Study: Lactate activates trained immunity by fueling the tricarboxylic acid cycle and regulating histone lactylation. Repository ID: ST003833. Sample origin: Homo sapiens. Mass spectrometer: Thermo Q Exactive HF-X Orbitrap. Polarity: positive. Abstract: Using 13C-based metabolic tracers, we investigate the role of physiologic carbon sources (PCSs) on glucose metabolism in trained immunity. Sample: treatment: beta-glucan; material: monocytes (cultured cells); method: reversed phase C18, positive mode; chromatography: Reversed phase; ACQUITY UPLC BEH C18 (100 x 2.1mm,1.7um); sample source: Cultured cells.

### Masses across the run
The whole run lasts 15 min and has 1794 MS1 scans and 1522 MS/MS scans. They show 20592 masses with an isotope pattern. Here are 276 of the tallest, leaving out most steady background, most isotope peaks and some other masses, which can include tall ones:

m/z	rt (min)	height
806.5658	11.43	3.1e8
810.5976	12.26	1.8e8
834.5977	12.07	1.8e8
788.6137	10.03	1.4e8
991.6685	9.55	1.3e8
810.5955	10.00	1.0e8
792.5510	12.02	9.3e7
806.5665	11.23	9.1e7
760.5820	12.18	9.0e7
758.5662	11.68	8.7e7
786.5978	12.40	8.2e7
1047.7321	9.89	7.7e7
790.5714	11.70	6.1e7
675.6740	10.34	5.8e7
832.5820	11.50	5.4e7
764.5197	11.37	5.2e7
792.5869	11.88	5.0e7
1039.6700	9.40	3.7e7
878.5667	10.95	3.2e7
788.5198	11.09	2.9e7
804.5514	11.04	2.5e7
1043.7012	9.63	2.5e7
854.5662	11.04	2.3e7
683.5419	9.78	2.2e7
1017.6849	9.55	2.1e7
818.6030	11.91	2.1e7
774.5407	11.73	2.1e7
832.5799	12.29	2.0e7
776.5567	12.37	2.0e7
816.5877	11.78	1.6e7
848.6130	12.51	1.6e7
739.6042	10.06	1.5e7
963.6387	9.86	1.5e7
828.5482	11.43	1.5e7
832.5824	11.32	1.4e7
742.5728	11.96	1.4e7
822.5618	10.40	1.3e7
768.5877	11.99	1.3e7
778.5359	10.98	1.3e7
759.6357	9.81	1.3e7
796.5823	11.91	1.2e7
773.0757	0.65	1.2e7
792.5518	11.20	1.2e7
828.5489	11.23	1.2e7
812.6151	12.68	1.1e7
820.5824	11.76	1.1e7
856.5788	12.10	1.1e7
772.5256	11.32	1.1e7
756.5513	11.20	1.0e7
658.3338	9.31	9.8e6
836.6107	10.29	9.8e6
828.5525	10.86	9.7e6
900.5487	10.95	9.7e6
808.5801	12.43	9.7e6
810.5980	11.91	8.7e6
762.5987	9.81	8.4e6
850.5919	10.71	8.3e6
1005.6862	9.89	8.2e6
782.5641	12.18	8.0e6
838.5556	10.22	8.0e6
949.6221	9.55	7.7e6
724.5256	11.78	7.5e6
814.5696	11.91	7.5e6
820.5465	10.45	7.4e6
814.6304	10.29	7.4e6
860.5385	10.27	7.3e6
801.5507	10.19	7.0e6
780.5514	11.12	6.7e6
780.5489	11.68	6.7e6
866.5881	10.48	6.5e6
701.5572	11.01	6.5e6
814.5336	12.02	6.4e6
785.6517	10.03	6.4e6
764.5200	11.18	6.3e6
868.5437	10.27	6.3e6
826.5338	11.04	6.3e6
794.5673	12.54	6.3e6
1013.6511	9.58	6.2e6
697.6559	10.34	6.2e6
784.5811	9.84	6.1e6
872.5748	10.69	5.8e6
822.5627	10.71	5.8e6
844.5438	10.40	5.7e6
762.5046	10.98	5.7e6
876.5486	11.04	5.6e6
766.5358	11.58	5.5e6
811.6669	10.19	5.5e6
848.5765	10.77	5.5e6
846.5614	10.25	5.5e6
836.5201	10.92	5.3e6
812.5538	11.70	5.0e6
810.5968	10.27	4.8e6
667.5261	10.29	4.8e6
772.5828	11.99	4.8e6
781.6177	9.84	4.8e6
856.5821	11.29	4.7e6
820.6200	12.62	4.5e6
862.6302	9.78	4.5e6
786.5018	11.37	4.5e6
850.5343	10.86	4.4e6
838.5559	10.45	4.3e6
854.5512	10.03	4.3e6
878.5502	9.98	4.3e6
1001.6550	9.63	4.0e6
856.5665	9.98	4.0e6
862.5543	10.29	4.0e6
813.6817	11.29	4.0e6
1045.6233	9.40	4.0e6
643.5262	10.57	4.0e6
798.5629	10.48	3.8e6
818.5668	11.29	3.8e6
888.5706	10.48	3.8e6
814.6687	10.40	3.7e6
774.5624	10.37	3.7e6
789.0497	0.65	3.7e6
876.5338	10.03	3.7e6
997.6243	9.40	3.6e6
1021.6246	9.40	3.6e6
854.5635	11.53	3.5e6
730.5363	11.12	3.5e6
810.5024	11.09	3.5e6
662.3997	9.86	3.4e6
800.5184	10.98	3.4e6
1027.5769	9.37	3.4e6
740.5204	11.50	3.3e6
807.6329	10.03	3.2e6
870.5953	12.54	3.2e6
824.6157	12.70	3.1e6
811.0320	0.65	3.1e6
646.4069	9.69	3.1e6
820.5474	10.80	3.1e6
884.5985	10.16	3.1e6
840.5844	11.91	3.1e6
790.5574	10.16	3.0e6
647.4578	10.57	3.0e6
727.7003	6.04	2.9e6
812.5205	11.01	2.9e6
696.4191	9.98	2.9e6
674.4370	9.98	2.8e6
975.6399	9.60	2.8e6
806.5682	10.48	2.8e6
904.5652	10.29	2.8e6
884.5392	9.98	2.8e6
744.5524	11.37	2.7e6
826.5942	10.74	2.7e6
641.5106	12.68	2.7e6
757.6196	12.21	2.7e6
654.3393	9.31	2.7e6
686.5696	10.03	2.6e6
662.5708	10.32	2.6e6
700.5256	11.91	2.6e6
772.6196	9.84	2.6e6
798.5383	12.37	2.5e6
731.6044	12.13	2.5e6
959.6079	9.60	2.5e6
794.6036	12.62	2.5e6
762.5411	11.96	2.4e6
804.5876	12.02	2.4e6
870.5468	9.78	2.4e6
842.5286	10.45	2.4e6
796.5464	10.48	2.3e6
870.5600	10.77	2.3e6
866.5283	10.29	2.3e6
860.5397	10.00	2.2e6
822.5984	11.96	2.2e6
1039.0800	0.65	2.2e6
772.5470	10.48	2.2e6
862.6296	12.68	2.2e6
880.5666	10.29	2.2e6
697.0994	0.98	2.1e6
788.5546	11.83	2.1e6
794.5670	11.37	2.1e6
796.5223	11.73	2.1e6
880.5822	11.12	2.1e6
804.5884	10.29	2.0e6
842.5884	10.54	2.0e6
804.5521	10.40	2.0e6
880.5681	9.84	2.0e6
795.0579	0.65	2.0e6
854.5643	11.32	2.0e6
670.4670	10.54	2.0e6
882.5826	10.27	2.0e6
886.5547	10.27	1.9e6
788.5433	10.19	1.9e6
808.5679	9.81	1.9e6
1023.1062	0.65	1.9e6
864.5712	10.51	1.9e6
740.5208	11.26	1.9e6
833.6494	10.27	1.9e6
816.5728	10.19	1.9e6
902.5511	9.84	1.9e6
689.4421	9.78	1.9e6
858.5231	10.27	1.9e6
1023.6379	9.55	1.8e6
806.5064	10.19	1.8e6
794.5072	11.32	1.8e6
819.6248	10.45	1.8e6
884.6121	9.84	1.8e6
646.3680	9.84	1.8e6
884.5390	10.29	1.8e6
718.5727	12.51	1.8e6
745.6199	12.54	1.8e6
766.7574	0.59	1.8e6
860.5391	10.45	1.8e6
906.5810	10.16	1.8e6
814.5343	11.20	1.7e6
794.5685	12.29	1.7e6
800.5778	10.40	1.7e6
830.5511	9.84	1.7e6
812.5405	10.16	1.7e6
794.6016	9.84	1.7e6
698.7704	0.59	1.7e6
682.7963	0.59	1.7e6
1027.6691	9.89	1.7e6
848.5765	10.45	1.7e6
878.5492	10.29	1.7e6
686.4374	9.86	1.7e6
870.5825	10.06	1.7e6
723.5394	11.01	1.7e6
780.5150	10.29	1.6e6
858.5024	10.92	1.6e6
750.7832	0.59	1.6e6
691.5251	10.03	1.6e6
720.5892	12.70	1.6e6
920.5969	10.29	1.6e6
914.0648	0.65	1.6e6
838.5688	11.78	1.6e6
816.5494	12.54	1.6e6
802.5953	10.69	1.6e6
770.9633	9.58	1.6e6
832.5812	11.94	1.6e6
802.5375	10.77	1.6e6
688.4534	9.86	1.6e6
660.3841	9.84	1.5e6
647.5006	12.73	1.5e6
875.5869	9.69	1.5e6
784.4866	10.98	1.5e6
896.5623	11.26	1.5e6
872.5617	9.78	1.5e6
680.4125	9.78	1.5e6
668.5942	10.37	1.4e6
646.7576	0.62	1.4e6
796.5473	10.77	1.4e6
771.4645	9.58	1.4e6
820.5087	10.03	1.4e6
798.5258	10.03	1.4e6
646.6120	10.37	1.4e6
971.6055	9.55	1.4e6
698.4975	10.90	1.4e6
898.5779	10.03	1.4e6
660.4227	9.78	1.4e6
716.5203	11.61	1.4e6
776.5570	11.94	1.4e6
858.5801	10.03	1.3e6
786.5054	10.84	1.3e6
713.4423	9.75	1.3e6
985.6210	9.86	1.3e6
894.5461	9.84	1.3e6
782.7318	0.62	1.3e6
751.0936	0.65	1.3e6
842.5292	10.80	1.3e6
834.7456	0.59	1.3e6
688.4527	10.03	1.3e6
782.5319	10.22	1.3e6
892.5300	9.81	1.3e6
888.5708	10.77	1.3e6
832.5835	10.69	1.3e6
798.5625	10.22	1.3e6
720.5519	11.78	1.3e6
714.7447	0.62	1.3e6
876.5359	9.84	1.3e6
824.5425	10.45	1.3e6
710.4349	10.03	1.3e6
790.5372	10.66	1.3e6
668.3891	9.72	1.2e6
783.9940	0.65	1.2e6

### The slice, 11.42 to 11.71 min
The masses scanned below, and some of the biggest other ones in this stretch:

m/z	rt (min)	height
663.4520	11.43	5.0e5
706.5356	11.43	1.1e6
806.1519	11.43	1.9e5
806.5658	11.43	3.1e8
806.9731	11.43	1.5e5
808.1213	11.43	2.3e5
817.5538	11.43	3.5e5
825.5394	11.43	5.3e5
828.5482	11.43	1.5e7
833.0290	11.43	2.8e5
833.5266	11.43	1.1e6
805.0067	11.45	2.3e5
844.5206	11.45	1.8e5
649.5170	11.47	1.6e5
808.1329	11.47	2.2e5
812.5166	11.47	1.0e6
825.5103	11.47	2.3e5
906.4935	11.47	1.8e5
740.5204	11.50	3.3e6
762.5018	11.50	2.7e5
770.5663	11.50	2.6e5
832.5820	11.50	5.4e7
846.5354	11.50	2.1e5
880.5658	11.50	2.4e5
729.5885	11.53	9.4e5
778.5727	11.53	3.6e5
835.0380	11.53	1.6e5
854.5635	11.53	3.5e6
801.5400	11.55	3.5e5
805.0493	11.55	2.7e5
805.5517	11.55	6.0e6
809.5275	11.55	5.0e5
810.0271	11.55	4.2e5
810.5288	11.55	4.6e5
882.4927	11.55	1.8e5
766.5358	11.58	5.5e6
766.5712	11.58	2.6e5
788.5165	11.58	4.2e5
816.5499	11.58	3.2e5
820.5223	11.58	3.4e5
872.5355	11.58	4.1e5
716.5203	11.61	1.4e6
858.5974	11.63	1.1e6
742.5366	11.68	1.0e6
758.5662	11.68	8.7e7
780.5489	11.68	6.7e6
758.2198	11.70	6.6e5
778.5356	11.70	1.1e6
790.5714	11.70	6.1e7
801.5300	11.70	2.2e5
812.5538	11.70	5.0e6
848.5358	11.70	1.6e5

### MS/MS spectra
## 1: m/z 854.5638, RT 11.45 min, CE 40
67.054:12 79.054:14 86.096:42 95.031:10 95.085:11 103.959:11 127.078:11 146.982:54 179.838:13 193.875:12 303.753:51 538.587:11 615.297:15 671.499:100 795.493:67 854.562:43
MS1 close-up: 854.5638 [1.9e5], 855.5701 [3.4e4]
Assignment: C48H82NNaO8P+; most likely C48H82NO8P as [M+Na]+. No structure assigned. (p = 0.87).
Peaks:
  m/z 67.054 C5H7+
  m/z 79.054 C6H7+
  m/z 86.096 C5H12N+
  m/z 95.085 C7H11+
  m/z 146.982 C2H5NaO4P+
  m/z 795.493 C45H73NaO8P+
  m/z 854.562 C48H82NNaO8P+ (precursor)

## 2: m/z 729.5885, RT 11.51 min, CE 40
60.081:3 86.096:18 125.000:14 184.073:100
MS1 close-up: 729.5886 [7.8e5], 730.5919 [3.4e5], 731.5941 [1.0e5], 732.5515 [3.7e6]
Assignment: [M+H]+ of SM 36:2;O2, C41H81N2O6P (rule-based lipid annotation). Sum composition; the individual chains are not resolved.
Peaks:
  m/z 86.096 C5H12N+

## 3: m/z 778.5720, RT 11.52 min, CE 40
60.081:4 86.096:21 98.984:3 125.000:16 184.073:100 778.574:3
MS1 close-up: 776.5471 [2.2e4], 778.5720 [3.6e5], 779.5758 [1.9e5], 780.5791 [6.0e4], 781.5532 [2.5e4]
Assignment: Best ion formula, uncertain: C45H81NO7P+. (p = 0.81).
Peaks:
  m/z 86.096 C5H12N+
  m/z 778.574 C45H81NO7P+ (precursor)

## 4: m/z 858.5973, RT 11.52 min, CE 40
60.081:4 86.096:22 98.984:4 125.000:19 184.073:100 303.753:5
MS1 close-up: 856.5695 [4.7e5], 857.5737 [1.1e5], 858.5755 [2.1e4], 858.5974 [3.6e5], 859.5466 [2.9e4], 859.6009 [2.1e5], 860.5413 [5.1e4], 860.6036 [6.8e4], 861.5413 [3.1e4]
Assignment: [M+H]+ of PC 42:8, C50H84NO8P (rule-based lipid annotation). Only the total of carbons and double bonds is known.
Peaks:
  m/z 86.096 C5H12N+

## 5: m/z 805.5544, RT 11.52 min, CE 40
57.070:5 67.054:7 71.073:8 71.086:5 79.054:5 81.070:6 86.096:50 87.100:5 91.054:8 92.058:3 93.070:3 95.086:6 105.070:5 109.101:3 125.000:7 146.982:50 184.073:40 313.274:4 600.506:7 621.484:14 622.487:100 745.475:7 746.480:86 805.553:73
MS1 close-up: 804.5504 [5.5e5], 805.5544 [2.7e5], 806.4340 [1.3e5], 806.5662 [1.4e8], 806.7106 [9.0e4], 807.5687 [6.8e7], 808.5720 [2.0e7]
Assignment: Tentatively the lipid PC 36:4 (C44H80NO8P, [M+Na]+). What was isolated is the M+1 isotope of that ion. (p = 0.56)

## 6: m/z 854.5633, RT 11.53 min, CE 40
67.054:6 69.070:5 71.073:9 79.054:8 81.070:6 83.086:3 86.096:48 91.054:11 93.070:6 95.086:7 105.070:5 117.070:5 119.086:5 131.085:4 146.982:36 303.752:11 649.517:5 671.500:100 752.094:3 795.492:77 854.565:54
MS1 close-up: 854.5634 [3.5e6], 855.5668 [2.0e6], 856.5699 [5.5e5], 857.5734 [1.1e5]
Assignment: C48H82NNaO8P+; most likely C48H82NO8P as [M+Na]+. No structure assigned. (p = 0.91).
Peaks:
  m/z 67.054 C5H7+
  m/z 69.070 C5H9+
  m/z 79.054 C6H7+
  m/z 81.070 C6H9+
  m/z 86.096 C5H12N+
  m/z 91.054 C7H7+
  m/z 93.070 C7H9+
  m/z 95.086 C7H11+
  m/z 105.070 C8H9+
  m/z 117.070 C9H9+
  m/z 119.086 C9H11+
  m/z 131.085 C10H11+
  m/z 146.982 C2H5NaO4P+
  m/z 795.492 C45H73NaO8P+
  m/z 854.565 C48H82NNaO8P+ (precursor)

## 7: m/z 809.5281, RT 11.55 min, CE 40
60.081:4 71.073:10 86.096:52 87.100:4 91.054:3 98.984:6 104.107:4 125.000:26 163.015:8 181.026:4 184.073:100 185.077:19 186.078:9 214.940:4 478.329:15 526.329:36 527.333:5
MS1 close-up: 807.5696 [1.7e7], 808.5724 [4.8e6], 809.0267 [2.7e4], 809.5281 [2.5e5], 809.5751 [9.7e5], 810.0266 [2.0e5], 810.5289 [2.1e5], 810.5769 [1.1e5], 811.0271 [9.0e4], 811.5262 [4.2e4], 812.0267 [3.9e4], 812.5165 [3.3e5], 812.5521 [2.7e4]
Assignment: Likely multiply charged ion. This ion alone may not settle the call. (p = 0.90) The spectrum may be mixed.

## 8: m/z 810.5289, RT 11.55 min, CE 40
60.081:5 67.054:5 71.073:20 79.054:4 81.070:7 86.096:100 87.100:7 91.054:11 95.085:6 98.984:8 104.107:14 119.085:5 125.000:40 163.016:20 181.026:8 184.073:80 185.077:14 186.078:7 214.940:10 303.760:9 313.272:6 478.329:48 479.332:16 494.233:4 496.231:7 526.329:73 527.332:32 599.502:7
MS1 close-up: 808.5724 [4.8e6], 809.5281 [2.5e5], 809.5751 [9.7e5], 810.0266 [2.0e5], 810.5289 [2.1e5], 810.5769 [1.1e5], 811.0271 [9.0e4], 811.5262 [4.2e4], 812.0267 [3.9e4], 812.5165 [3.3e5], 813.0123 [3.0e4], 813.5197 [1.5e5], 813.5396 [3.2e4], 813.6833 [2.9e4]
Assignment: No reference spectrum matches. No confident formula. Fragments with one fitting formula: 119.085 C9H11+, 104.107 C5H14NO+, 95.085 C7H11+, 91.054 C7H7+, 86.096 C5H12N+, 81.070 C6H9+, 67.054 C5H7+, 60.081 C3H10N+. The spectrum may be mixed.

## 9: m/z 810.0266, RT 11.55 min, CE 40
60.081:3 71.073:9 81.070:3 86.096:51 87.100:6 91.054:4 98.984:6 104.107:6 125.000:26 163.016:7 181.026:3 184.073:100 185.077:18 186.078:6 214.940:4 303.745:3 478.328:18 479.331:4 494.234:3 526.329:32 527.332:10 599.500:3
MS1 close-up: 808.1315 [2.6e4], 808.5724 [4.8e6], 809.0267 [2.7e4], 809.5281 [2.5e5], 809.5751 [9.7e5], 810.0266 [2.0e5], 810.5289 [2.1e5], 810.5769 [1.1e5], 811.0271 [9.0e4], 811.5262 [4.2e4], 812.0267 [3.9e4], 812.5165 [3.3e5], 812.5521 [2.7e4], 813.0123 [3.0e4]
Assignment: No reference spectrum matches. No confident formula. Fragments with one fitting formula: 104.107 C5H14NO+, 86.096 C5H12N+. The spectrum may be mixed.

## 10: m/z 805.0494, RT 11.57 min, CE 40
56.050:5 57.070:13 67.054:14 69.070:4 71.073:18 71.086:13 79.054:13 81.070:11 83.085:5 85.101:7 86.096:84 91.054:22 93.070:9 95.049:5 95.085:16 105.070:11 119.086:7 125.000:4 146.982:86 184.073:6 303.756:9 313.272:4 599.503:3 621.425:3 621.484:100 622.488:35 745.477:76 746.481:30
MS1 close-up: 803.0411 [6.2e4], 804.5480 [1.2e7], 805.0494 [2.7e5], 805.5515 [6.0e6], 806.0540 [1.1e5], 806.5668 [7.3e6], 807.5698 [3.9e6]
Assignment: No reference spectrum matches. No confident formula. Fragments with one fitting formula: 119.086 C9H11+, 105.070 C8H9+, 95.085 C7H11+, 93.070 C7H9+, 91.054 C7H7+, 86.096 C5H12N+, 85.101 C6H13+, 83.085 C6H11+, 81.070 C6H9+, 79.054 C6H7+, 71.086 C5H11+, 67.054 C5H7+, 57.070 C4H9+. Often a marker: 91.054 (benzyl or tropylium); isomers are possible. The spectrum may be mixed.

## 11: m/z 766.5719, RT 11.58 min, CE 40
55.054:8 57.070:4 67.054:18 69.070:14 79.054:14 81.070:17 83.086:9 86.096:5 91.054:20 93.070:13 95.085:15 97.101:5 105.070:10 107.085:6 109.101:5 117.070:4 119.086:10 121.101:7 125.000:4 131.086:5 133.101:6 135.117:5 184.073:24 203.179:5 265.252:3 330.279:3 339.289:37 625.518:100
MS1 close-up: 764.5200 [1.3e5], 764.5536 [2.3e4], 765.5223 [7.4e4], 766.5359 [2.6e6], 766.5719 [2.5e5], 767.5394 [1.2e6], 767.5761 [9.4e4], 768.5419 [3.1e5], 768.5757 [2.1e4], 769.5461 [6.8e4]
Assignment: The ion is C44H81NO7P+. (p = 0.90).
Peaks:
  m/z 55.054 C4H7+
  m/z 67.054 C5H7+
  m/z 69.070 C5H9+
  m/z 79.054 C6H7+
  m/z 81.070 C6H9+
  m/z 83.086 C6H11+
  m/z 86.096 C5H12N+
  m/z 91.054 C7H7+
  m/z 93.070 C7H9+
  m/z 95.085 C7H11+
  m/z 97.101 C7H13+
  m/z 105.070 C8H9+
  m/z 107.085 C8H11+
  m/z 109.101 C8H13+
  m/z 119.086 C9H11+
  m/z 121.101 C9H13+
  m/z 131.086 C10H11+
  m/z 133.101 C10H13+
  m/z 135.117 C10H15+
  m/z 203.179 C15H23+
  m/z 339.289 C21H39O3+

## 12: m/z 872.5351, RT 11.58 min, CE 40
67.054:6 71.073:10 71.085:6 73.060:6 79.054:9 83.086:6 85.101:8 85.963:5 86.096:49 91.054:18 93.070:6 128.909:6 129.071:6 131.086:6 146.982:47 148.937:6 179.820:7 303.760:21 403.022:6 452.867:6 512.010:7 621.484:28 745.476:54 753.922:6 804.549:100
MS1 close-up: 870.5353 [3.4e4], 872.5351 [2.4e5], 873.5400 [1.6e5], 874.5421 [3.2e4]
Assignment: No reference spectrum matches. No confident formula. Fragments with one fitting formula: 131.086 C10H11+, 129.071 C10H9+, 93.070 C7H9+, 91.054 C7H7+, 86.096 C5H12N+, 85.101 C6H13+, 83.086 C6H11+, 79.054 C6H7+, 71.085 C5H11+, 67.054 C5H7+. Often a marker: 91.054 (benzyl or tropylium), 86.096 (leucine or isoleucine immonium); isomers are possible.

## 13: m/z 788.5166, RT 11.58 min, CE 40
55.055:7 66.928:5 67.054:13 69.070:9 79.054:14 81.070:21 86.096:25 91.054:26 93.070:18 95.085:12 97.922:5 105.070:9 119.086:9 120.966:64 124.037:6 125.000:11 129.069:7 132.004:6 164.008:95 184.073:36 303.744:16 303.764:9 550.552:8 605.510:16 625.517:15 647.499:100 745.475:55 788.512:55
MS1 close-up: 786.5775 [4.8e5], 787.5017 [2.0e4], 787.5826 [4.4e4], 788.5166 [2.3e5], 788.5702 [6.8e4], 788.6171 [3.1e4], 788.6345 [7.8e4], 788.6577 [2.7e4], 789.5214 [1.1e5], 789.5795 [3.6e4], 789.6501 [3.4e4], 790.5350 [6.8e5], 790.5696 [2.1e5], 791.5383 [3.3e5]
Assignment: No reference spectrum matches. No confident formula. Precursor loses C2H8NO4P to 647.499. Fragments with one fitting formula: 129.069 C10H9+, 119.086 C9H11+, 105.070 C8H9+, 95.085 C7H11+, 93.070 C7H9+, 91.054 C7H7+, 86.096 C5H12N+, 81.070 C6H9+, 79.054 C6H7+, 69.070 C5H9+, 67.054 C5H7+, 55.055 C4H7+. Often a marker: 91.054 (benzyl or tropylium); isomers are possible.

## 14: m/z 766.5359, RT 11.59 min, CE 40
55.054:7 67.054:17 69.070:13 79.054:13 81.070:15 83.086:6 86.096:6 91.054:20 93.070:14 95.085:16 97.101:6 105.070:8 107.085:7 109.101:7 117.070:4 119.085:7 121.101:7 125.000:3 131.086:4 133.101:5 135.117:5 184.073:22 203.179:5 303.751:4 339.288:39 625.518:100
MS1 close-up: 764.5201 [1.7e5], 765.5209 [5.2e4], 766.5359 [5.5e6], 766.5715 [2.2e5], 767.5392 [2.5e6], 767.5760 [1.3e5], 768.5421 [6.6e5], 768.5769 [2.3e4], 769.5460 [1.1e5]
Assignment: The ion is C43H77NO8P+. (p = 0.99). Likely class: Glycerophospholipids.
Peaks:
  m/z 55.054 C4H7+
  m/z 67.054 C5H7+
  m/z 69.070 C5H9+
  m/z 79.054 C6H7+
  m/z 81.070 C6H9+
  m/z 83.086 C6H11+
  m/z 86.096 C5H12N+
  m/z 91.054 C7H7+
  m/z 93.070 C7H9+
  m/z 95.085 C7H11+
  m/z 97.101 C7H13+
  m/z 105.070 C8H9+
  m/z 107.085 C8H11+
  m/z 109.101 C8H13+
  m/z 119.085 C9H11+
  m/z 121.101 C9H13+
  m/z 133.101 C10H13+
  m/z 135.117 C10H15+
  m/z 203.179 C15H23+
  m/z 339.288 C21H39O3+

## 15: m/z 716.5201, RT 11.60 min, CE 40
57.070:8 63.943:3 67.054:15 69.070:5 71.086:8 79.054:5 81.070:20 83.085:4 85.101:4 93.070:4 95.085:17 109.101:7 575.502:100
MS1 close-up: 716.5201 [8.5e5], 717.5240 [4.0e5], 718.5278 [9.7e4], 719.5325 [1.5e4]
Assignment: Level 3: PE 34:2 | C39H74NO8P | [M+H]+. Sum composition; the individual chains are not resolved.
Peaks:
  m/z 57.070 C4H9+
  m/z 67.054 C5H7+
  m/z 69.070 C5H9+
  m/z 71.086 C5H11+
  m/z 79.054 C6H7+
  m/z 81.070 C6H9+
  m/z 83.085 C6H11+
  m/z 93.070 C7H9+
  m/z 95.085 C7H11+
  m/z 109.101 C8H13+
  m/z 575.502 C37H67O4+

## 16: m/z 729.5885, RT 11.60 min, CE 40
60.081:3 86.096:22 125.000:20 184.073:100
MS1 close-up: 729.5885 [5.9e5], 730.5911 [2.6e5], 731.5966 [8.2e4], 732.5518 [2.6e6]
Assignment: [M+H]+ of SM 36:2;O2, C41H81N2O6P (rule-based lipid annotation). Sum composition; the individual chains are not resolved.
Peaks:
  m/z 86.096 C5H12N+

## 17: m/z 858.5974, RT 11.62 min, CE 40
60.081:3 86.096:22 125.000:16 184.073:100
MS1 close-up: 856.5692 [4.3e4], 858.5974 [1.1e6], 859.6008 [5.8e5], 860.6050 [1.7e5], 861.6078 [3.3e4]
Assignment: Fragments are those of a phosphatidylcholine. Mass fits PC 42:8, C50H84NO8P, as [M+H]+. Sum composition; the individual chains are not resolved.
Peaks:
  m/z 86.096 C5H12N+

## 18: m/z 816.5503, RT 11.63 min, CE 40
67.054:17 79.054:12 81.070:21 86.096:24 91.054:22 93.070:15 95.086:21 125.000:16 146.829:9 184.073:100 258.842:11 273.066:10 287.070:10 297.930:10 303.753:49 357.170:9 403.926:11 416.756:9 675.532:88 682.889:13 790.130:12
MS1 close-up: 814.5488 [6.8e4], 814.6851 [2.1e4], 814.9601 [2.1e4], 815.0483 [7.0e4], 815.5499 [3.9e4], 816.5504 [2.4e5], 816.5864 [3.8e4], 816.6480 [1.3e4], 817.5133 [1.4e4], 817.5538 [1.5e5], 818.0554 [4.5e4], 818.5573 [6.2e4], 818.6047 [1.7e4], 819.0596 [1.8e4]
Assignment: Best ion formula, uncertain: C47H79NO8P+. (p = 0.81).
Peaks:
  m/z 67.054 C5H7+
  m/z 79.054 C6H7+
  m/z 81.070 C6H9+
  m/z 86.096 C5H12N+
  m/z 91.054 C7H7+
  m/z 93.070 C7H9+
  m/z 95.086 C7H11+
  m/z 273.066 C15H14O3P+
  m/z 287.070 C19H11O3+
  m/z 357.170 C21H25O5+

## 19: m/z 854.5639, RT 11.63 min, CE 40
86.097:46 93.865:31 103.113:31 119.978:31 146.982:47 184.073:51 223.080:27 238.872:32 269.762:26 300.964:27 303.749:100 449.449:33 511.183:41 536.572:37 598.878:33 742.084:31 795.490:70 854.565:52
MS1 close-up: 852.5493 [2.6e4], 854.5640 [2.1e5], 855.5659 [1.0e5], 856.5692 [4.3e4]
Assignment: The ion is C48H82NNaO8P+. This ion alone may not settle the call.

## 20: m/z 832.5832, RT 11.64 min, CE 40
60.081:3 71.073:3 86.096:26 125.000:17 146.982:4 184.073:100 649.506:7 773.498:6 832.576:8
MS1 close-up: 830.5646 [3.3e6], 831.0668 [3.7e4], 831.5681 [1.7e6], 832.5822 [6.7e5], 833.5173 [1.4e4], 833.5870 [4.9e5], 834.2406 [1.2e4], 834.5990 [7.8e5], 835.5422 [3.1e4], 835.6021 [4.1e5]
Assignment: Appears at about the same time as scan 1, and the two masses fit one molecule, C48H82NO8P, as [M+Na]+ there and [M+H]+ here. [M+H]+ of PC 40:7, C48H82NO8P. (p = 0.92).
Peaks:
  m/z 86.096 C5H12N+
  m/z 832.576 C48H83NO8P+ (precursor)

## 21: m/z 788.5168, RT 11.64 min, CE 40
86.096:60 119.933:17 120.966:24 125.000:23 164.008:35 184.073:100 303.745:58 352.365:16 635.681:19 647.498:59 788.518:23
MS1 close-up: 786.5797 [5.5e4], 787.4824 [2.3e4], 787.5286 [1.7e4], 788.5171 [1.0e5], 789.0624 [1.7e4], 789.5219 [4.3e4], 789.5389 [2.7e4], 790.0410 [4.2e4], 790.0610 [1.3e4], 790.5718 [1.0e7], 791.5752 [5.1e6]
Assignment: The ion is C43H76NNaO8P+. This ion alone may not settle the call. (p = 0.96).
Peaks:
  m/z 86.096 C5H12N+
  m/z 164.008 C2H8NNaO4P+
  m/z 788.518 C43H76NNaO8P+ (precursor)

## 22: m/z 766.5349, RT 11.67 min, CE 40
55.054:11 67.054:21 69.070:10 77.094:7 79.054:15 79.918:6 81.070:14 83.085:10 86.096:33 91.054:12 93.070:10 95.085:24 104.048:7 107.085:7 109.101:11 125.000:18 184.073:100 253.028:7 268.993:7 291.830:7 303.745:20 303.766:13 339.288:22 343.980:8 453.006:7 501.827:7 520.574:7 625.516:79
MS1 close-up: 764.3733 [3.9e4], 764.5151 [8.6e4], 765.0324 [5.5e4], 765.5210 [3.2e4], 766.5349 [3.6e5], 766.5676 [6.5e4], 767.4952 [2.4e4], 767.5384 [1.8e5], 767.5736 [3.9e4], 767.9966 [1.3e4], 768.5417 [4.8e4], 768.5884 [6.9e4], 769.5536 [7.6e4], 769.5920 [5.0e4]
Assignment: The ion is C43H77NO8P+. (p = 0.98).
Peaks:
  m/z 55.054 C4H7+
  m/z 67.054 C5H7+
  m/z 69.070 C5H9+
  m/z 79.054 C6H7+
  m/z 81.070 C6H9+
  m/z 83.085 C6H11+
  m/z 86.096 C5H12N+
  m/z 91.054 C7H7+
  m/z 93.070 C7H9+
  m/z 95.085 C7H11+
  m/z 107.085 C8H11+
  m/z 109.101 C8H13+
  m/z 339.288 C21H39O3+

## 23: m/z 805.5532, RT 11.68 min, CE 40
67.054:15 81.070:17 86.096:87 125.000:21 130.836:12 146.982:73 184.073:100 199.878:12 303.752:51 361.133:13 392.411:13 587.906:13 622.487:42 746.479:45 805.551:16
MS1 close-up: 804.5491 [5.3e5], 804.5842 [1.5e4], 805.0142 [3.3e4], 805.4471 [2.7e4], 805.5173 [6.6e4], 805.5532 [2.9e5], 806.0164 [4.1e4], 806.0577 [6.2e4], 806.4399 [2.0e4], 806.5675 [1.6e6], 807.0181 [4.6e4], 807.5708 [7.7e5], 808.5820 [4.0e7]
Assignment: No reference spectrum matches. No confident formula. Precursor loses C3H9N to 746.479. Fragments with one fitting formula: 86.096 C5H12N+, 81.070 C6H9+, 67.054 C5H7+.

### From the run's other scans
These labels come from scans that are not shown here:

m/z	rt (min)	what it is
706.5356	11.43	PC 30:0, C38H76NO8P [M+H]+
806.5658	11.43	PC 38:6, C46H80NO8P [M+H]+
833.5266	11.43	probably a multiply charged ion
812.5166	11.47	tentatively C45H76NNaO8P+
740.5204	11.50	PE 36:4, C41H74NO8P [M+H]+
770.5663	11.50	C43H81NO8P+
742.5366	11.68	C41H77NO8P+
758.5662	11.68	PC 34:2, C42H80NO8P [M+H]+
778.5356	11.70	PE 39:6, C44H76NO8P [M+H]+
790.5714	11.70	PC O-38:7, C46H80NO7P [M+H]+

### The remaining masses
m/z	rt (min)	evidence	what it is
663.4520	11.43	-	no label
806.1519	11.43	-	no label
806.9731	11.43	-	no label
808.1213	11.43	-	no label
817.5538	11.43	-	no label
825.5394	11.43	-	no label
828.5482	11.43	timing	probably [M+Na]+ of the molecule that gives 806.5658 (PC 38:6)
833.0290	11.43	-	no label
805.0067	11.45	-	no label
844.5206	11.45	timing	probably [M+K]+ of the molecule that gives 806.5658 (PC 38:6)
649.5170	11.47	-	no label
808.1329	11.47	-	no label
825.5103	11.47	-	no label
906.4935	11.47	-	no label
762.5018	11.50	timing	probably [M+Na]+ of the molecule that gives 740.5204 (PE 36:4)
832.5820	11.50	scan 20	PC 40:7, C48H82NO8P [M+H]+
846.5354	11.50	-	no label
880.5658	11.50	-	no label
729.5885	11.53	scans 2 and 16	SM 36:2;O2, C41H81N2O6P [M+H]+
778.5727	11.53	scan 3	tentatively C45H81NO7P+
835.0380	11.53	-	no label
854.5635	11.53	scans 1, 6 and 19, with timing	probably [M+Na]+ of the molecule that gives 832.5820 (PC 40:7)
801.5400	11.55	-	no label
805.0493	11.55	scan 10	no label
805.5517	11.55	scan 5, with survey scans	probably an isotope peak of 804.5482
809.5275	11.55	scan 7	probably a multiply charged ion
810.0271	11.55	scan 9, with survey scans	probably an isotope peak of 809.5275
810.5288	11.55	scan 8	no label
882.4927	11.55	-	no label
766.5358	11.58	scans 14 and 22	C43H77NO8P+
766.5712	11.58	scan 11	C44H81NO7P+
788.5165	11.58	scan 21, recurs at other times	probably C43H76NNaO8P+ (perhaps background, or a peak's tail)
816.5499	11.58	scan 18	tentatively C47H79NO8P+
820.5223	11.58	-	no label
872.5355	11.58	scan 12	no label
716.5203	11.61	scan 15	PE 34:2, C39H74NO8P [M+H]+
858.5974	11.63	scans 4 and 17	PC 42:8, C50H84NO8P [M+H]+
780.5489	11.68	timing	probably [M+Na]+ of the molecule that gives 758.5662 (PC 34:2)
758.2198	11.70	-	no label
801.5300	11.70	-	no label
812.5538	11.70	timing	probably [M+Na]+ of the molecule that gives 790.5714 (PC O-38:7)
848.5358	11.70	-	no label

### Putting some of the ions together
- At 11.43 min, 3 masses probably come from one molecule, PC 38:6 (C46H80NO8P): 806.5658 [M+H]+, 828.5482 [M+Na]+ and 844.5206 [M+K]+.
- At 11.50 min, 2 masses probably come from one molecule, PC 40:7 (C48H82NO8P): 832.5820 [M+H]+ and 854.5635 [M+Na]+.
- At 11.50 min, 2 masses probably come from one molecule, PE 36:4 (C41H74NO8P): 740.5204 [M+H]+ and 762.5018 [M+Na]+.
- At 11.68 min, 2 masses probably come from one molecule, PC 34:2 (C42H80NO8P): 758.5662 [M+H]+ and 780.5489 [M+Na]+.
- At 11.70 min, 2 masses probably come from one molecule, PC O-38:7 (C46H80NO7P): 790.5714 [M+H]+ and 812.5538 [M+Na]+.